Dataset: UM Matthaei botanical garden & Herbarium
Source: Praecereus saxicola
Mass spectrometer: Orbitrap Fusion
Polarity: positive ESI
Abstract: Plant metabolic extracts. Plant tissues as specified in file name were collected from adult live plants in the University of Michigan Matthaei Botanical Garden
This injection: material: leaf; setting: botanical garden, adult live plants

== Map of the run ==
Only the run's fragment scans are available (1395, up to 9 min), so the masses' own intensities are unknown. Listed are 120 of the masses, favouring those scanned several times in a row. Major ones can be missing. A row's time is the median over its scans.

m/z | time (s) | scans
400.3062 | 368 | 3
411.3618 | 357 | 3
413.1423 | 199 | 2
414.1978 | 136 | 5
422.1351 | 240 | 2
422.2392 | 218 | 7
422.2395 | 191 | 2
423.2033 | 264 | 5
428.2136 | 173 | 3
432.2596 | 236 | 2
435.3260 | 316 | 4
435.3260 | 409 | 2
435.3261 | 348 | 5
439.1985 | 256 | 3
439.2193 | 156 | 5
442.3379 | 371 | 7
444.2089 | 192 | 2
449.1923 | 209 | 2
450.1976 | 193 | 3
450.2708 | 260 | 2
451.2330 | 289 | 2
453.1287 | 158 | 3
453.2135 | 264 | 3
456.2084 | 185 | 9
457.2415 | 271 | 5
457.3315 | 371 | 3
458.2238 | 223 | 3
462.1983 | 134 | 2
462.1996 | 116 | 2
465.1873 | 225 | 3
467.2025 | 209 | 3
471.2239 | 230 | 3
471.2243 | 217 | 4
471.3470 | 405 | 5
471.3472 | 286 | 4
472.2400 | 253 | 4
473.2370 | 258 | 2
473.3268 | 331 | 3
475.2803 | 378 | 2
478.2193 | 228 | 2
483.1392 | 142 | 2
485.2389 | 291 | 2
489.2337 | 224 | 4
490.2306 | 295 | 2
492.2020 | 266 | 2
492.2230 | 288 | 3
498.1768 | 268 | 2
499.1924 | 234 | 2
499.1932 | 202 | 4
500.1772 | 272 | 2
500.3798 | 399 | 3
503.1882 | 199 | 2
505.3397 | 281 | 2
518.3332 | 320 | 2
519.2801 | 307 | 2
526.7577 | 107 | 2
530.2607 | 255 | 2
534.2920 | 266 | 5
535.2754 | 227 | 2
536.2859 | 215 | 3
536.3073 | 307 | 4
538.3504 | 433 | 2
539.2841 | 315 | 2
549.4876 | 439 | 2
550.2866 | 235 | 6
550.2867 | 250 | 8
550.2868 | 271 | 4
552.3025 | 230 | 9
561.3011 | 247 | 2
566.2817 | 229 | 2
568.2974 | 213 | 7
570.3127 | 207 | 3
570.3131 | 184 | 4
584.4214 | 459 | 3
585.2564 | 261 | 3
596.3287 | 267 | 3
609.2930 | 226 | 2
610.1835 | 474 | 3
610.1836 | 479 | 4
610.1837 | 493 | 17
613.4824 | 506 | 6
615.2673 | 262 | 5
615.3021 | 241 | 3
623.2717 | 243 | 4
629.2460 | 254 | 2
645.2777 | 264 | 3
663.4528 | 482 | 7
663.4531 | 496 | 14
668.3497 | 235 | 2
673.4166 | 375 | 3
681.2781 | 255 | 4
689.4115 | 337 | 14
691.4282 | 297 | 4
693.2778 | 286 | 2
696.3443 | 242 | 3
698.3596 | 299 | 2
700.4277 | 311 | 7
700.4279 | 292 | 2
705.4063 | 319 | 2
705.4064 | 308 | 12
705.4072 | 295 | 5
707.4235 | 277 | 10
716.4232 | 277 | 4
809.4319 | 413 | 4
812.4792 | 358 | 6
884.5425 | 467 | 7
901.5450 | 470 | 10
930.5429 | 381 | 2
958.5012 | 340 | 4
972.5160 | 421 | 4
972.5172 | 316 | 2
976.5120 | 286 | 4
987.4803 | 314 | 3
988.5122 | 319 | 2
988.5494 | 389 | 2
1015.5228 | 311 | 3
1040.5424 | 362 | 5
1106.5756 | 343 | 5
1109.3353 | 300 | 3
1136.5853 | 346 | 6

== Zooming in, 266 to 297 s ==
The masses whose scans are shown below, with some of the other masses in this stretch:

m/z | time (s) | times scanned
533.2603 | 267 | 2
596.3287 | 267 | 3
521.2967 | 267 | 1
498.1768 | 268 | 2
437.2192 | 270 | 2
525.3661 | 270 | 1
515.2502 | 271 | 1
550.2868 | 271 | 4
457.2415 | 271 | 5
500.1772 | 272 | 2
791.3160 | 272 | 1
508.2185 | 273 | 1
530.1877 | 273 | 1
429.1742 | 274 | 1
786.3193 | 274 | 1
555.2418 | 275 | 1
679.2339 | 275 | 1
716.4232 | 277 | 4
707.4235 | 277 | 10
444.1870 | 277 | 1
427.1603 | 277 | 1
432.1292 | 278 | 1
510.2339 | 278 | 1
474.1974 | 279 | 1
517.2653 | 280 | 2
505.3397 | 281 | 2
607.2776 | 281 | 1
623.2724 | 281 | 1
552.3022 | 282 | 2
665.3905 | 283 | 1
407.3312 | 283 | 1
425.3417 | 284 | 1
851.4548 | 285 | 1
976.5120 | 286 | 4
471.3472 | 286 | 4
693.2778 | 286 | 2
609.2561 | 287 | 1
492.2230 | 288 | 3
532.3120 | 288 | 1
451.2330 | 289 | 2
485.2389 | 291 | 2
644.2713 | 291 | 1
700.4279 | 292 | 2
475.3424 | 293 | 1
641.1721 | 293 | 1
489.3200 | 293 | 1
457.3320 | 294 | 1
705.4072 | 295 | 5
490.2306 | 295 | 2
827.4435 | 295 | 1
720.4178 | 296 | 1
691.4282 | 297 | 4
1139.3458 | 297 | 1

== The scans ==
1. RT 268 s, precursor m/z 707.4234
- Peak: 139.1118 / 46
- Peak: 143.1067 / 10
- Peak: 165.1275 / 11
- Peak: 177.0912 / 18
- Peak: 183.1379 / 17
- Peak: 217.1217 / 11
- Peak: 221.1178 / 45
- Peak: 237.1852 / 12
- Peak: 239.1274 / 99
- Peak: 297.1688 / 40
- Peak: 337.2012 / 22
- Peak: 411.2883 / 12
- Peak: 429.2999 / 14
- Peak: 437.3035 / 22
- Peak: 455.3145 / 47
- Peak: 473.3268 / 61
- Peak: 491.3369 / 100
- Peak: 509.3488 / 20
Low-mass fragments fit 165.1275 C11H17O+, 143.1067 C8H15O2+, 139.1118 C9H15O+.

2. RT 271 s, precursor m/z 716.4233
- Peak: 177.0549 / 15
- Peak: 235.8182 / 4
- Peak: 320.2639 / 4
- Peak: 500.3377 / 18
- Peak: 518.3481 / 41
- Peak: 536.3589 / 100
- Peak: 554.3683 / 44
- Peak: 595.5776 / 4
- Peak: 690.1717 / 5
Losses from the precursor: C6H12O6 to 536.3589.

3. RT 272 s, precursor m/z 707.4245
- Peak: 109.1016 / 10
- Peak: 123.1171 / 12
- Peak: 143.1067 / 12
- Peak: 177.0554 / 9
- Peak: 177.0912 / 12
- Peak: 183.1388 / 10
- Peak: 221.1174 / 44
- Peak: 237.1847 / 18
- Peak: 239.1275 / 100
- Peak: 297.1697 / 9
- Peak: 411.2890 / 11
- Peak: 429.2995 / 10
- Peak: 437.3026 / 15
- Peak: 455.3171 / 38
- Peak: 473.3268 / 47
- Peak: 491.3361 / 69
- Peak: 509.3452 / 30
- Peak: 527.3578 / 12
Low-mass fragments fit 143.1067 C8H15O2+, 123.1171 C9H15+, 109.1016 C8H13+.

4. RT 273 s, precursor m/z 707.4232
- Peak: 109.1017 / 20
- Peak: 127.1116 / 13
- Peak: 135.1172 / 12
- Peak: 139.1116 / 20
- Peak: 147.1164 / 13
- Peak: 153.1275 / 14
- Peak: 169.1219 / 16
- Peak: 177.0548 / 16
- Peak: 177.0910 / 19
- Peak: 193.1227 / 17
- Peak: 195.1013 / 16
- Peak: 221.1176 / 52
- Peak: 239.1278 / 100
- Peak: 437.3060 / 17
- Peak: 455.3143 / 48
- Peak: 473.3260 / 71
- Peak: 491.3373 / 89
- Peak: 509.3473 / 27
Low-mass fragments fit 169.1219 C10H17O2+, 153.1275 C10H17O+, 139.1116 C9H15O+, 135.1172 C10H15+, 127.1116 C8H15O+.

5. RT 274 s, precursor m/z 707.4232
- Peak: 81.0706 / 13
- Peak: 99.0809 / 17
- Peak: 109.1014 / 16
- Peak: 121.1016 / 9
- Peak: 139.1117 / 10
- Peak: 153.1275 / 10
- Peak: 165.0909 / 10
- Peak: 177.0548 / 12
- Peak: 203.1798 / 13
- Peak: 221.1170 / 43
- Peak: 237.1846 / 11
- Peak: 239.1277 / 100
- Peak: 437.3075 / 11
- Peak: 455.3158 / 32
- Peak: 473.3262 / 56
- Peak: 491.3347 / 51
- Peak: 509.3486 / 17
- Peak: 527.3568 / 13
Low-mass fragments fit 153.1275 C10H17O+, 139.1117 C9H15O+, 121.1016 C9H13+, 109.1014 C8H13+.

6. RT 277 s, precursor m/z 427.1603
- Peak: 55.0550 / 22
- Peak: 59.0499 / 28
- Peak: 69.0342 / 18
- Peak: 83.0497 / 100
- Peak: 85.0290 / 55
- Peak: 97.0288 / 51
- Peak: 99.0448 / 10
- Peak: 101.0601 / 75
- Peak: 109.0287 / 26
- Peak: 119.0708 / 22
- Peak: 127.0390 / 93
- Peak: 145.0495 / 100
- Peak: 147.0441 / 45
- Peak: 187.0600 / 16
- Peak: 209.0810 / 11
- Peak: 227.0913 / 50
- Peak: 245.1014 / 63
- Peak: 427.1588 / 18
Tentative composition C20H27O10+.

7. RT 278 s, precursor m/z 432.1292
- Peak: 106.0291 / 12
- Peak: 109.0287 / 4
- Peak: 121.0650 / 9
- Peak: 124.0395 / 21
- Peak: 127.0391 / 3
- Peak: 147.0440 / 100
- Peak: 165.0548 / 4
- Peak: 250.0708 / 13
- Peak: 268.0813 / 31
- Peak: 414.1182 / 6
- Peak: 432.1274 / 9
Likely formula C21H21NO9 ([M+H]+, ion C21H22NO9+).
Candidates for C21H21NO9 [M+H]+, with the chance of each:
- O=C(C=Cc1ccc(O)cc1)OC1OC(COC(=O)c2cccnc2)C(O)C(O)C1O (in silico), p=15%
- O=C(C=Cc1ccc(O)cc1)OCC1OC(OC(=O)c2cccnc2)C(O)C(O)C1O (in silico), p=4%
- not listed, p=81%

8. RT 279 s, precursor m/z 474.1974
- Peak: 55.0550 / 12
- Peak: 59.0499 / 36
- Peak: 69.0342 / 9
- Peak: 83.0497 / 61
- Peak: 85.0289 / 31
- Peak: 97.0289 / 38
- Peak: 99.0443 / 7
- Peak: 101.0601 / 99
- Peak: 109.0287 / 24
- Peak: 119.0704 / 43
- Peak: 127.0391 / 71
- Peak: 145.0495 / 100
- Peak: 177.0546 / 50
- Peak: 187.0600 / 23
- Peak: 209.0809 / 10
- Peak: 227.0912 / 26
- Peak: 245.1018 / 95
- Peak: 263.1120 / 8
Tentative composition C21H32NO11+.

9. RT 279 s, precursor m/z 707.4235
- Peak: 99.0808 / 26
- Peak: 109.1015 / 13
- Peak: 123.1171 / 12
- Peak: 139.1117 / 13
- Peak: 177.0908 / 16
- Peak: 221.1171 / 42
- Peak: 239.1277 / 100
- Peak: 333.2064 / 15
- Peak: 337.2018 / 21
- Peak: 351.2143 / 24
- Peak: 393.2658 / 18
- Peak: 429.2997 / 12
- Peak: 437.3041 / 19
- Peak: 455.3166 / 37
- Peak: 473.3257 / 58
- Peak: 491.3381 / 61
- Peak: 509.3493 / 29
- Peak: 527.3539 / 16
Low-mass fragments fit 139.1117 C9H15O+, 123.1171 C9H15+, 109.1015 C8H13+, 99.0808 C6H11O+.

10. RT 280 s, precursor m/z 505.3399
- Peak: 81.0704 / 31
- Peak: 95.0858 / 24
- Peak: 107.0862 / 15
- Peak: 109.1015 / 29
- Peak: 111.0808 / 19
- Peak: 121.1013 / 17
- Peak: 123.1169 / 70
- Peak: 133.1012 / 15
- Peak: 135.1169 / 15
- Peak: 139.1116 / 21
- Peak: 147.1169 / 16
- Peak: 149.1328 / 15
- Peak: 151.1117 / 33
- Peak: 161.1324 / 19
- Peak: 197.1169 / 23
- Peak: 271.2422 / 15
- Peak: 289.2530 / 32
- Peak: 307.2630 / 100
Low-mass fragments fit 151.1117 C10H15O+, 123.1169 C9H15+, 109.1015 C8H13+, 95.0858 C7H11+, 81.0704 C6H9+.

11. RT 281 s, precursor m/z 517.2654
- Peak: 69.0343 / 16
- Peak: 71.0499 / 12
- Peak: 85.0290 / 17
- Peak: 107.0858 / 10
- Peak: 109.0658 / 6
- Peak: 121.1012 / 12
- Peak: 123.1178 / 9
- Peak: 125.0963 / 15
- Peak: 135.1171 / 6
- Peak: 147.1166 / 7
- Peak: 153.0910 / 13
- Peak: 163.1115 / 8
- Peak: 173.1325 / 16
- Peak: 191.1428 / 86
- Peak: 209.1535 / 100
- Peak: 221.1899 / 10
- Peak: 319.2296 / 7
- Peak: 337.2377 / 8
Tentatively Eriojaposide B, CC1=CC(=O)CC(C)(C)C1C=CC(C)OC1OC(COC2OC(C)C(O)C(O)C2O)C(O)C(O)C1O or a related isomer (C25H40O11, [M+H]+). Class: Fatty Acyls.

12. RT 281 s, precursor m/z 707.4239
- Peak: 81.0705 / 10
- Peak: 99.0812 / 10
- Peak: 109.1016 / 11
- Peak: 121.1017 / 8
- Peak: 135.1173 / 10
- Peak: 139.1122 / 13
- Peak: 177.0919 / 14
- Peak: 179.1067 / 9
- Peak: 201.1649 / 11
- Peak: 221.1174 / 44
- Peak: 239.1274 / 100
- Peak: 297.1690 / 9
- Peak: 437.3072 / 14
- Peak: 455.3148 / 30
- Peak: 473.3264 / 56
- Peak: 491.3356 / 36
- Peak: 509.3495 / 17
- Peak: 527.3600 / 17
Losses from the precursor: C6H12O6 to 527.3600. Low-mass fragments fit 109.1016 C8H13+.

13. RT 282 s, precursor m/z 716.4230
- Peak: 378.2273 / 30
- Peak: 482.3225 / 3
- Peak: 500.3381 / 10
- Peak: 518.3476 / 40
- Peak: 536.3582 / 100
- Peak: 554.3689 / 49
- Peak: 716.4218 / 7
Tentative composition C36H62NO13+. This scan alone may not settle the call.

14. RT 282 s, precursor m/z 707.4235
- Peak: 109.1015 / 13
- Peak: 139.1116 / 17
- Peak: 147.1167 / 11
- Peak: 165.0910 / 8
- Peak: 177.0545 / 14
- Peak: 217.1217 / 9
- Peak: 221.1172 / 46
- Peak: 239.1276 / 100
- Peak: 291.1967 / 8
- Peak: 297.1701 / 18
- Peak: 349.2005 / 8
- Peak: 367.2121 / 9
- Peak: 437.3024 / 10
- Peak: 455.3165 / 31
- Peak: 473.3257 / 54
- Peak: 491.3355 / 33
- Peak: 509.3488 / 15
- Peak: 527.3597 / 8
Low-mass fragments fit 165.0910 C10H13O2+, 147.1167 C11H15+, 139.1116 C9H15O+, 109.1015 C8H13+.

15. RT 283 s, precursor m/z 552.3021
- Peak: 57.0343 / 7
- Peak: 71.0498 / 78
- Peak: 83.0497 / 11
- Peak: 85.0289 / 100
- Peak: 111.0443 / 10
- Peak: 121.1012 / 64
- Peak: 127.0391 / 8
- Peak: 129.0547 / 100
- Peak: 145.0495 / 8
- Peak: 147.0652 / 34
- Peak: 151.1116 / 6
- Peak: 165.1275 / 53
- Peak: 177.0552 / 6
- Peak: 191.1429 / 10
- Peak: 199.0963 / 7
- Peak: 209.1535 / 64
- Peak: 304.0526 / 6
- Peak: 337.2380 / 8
Likely formula C25H42O12 ([M+NH4]+, ion C25H46NO12+).

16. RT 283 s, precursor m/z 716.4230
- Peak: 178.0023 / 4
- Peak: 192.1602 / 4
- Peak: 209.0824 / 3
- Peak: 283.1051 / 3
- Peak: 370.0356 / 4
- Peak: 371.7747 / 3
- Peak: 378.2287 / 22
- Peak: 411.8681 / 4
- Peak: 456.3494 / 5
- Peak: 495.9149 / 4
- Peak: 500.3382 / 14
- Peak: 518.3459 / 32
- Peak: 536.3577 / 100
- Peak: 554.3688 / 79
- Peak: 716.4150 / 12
Tentative composition C36H62NO13+. This scan alone may not settle the call.

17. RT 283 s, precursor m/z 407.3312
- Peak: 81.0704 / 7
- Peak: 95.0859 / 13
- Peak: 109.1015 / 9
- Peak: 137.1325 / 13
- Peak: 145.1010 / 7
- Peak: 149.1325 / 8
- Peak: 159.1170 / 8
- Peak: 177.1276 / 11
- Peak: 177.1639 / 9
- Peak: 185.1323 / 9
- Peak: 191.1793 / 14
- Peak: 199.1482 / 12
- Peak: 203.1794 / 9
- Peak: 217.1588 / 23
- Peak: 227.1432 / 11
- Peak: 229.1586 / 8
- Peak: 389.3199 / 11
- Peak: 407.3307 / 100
Formula only (level 4): ion C29H43O+; adduct uncertain.

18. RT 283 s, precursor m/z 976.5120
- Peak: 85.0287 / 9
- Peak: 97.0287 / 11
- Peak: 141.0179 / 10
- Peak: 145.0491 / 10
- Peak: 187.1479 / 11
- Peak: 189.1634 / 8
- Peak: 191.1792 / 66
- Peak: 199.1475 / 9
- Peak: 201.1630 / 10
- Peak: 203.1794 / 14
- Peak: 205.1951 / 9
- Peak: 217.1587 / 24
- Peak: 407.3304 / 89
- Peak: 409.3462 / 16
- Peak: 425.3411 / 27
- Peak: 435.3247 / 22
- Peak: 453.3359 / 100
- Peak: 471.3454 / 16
Likely formula C47H74O20 ([M+NH4]+, ion C47H78NO20+).

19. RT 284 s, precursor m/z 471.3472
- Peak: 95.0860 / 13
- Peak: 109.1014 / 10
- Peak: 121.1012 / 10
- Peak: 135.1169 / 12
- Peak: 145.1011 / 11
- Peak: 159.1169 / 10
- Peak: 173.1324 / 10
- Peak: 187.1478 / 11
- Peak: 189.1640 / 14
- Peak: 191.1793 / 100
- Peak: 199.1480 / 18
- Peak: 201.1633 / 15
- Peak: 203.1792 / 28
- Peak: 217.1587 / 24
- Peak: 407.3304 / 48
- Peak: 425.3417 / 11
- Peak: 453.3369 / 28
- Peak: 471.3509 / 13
Composition C30H47O4+; not identified further. Class: Prenol lipids.

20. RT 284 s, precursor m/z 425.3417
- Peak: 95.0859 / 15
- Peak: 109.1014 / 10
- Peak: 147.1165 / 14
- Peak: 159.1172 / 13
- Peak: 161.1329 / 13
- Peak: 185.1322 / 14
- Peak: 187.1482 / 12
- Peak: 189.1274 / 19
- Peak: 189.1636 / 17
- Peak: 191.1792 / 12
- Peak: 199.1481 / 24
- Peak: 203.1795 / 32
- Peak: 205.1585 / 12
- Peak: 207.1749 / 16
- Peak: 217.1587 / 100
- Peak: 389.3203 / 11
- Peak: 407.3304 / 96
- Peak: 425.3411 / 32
Composition C29H45O2+; not identified further.

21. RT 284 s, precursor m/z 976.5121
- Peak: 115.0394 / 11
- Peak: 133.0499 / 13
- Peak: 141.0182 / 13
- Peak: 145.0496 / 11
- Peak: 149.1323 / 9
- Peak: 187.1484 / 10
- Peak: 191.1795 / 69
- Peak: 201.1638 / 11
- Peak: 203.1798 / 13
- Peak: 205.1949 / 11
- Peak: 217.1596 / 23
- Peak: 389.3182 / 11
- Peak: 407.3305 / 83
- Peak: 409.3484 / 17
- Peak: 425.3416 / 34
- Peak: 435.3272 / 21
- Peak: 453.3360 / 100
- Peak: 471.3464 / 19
Likely formula C47H74O20 ([M+NH4]+, ion C47H78NO20+).

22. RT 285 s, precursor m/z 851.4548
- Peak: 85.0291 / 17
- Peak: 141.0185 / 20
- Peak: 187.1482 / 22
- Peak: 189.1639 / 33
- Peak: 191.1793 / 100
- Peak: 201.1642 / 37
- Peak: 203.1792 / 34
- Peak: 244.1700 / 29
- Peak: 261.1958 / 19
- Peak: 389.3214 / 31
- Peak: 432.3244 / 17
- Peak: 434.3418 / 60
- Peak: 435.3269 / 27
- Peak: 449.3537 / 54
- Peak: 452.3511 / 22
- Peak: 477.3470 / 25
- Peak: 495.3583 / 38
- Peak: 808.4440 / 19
Low-mass fragments fit 141.0185 C6H5O4+.

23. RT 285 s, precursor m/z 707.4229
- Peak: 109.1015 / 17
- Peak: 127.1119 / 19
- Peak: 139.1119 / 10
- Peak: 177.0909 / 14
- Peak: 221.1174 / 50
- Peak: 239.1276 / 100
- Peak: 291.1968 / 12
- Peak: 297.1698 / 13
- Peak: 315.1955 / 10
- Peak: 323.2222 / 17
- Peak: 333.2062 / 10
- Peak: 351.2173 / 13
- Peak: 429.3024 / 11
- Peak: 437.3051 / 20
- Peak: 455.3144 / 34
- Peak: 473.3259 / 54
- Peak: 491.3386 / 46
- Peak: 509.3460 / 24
Low-mass fragments fit 139.1119 C9H15O+, 127.1119 C8H15O+, 109.1015 C8H13+.

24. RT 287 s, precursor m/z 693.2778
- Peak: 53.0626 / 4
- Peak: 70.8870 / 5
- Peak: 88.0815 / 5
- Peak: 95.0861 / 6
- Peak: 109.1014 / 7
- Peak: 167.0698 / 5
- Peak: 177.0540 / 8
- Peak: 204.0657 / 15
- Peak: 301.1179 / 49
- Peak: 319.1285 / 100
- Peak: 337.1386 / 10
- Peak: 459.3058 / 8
Likely formula C35H40N4O11 ([M+H]+, ion C35H41N4O11+). Class: Tetrapyrroles and derivatives.
Candidates for C35H40N4O11 [M+H]+, with the chance of each:
- COC(=O)C1C(=O)c2c([nH]c(Cc3[nH]c(C=O)c(C)c3CCO)c2C)C1c1[nH]c(C=C2NC(=O)C(C(O)CO)=C2CO)c(C)c1CCC(=O)O (in silico), p=11%
- not listed, p=89%

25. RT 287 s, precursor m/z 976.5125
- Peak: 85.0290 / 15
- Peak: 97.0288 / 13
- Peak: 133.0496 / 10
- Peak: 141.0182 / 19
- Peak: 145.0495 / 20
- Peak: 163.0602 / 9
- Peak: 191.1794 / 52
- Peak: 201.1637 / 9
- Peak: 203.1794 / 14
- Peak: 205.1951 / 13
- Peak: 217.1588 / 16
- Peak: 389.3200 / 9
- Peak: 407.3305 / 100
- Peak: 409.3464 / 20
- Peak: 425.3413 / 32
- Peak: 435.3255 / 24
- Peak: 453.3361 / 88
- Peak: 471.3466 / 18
Likely formula C47H74O20 ([M+NH4]+, ion C47H78NO20+).

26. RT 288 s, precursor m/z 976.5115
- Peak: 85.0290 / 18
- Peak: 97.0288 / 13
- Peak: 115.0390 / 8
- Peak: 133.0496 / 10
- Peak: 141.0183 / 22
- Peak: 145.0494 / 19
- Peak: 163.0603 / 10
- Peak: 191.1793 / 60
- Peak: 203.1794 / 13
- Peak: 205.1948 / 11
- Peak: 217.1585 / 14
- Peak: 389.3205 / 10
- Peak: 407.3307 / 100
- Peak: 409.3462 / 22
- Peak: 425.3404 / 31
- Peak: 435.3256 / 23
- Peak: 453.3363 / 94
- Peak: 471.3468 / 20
Likely formula C47H74O20 ([M+NH4]+, ion C47H78NO20+).

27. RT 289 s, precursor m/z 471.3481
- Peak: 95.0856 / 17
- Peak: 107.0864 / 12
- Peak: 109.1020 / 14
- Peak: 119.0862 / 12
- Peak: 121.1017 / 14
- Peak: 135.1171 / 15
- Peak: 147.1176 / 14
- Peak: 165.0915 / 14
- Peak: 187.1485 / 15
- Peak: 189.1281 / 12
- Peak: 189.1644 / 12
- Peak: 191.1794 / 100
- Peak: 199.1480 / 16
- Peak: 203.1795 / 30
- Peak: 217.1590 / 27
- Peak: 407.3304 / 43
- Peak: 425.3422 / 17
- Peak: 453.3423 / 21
Composition C30H47O4+; not identified further. Class: Prenol lipids.

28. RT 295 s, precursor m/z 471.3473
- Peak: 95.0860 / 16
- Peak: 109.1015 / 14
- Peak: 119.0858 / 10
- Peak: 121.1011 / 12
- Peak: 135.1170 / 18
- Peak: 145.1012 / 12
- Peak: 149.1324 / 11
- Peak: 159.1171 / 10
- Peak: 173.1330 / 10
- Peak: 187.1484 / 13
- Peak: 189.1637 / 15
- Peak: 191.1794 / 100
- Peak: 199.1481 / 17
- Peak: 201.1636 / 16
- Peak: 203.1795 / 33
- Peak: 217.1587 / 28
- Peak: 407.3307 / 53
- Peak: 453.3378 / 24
Composition C30H47O4+; not identified further.

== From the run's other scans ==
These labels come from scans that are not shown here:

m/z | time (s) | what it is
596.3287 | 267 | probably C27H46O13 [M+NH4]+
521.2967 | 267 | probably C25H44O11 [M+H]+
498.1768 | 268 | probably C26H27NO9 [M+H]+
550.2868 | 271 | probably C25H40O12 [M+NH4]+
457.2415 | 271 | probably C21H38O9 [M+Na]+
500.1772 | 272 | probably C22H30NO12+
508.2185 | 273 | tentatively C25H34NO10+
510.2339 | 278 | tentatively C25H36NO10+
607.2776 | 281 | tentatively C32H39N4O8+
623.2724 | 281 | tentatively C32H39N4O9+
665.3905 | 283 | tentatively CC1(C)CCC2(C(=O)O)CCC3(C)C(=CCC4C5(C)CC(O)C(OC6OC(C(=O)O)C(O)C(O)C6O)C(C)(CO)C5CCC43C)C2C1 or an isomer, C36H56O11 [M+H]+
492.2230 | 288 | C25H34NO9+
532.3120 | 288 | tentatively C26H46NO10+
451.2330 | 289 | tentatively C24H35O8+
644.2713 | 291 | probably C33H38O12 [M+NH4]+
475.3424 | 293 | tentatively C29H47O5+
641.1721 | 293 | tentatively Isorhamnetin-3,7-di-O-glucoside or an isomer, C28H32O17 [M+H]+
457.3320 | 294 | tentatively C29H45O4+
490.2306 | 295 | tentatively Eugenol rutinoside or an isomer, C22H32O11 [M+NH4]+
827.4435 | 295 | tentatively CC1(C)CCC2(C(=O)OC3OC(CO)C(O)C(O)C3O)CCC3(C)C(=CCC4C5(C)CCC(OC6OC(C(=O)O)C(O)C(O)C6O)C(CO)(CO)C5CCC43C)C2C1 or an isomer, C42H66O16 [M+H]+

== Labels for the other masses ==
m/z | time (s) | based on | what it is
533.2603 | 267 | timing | probably [M+H]+ of the molecule that gives 550.2868 (C25H40O12)
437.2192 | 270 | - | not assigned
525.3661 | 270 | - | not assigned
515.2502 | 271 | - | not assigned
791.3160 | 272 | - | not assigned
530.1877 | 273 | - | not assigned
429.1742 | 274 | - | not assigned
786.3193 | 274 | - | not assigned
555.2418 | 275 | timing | probably [M+Na]+ of the molecule that gives 550.2868 (C25H40O12)
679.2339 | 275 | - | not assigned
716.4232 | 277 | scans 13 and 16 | tentatively C36H62NO13+
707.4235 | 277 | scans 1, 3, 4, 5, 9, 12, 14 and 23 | not assigned
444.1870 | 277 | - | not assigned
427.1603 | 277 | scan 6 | tentatively C20H27O10+
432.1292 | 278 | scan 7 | probably C21H21NO9 [M+H]+
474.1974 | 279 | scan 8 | tentatively C21H32NO11+
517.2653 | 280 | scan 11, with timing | tentatively Eriojaposide B or an isomer, C25H40O11 [M+H]+, though it may just be [M+H-H2O]+ of the molecule that gives 552.3022 (C25H42O12)
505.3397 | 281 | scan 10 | not assigned
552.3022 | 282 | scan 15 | probably C25H42O12 [M+NH4]+
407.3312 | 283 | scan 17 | C29H43O+
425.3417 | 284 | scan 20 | C29H45O2+
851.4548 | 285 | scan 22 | not assigned
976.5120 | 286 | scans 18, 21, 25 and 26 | probably C47H74O20 [M+NH4]+
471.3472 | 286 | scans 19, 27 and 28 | C30H47O4+
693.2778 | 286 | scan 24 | probably C35H40N4O11 [M+H]+
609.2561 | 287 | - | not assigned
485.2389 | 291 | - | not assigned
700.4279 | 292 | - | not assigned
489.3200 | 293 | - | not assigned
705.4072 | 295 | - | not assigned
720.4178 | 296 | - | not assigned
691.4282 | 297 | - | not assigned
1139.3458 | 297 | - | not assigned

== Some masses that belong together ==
- At 271 s, 3 masses probably come from one molecule, C25H40O12: 550.2868 [M+NH4]+, 533.2603 [M+H]+ and 555.2418 [M+Na]+.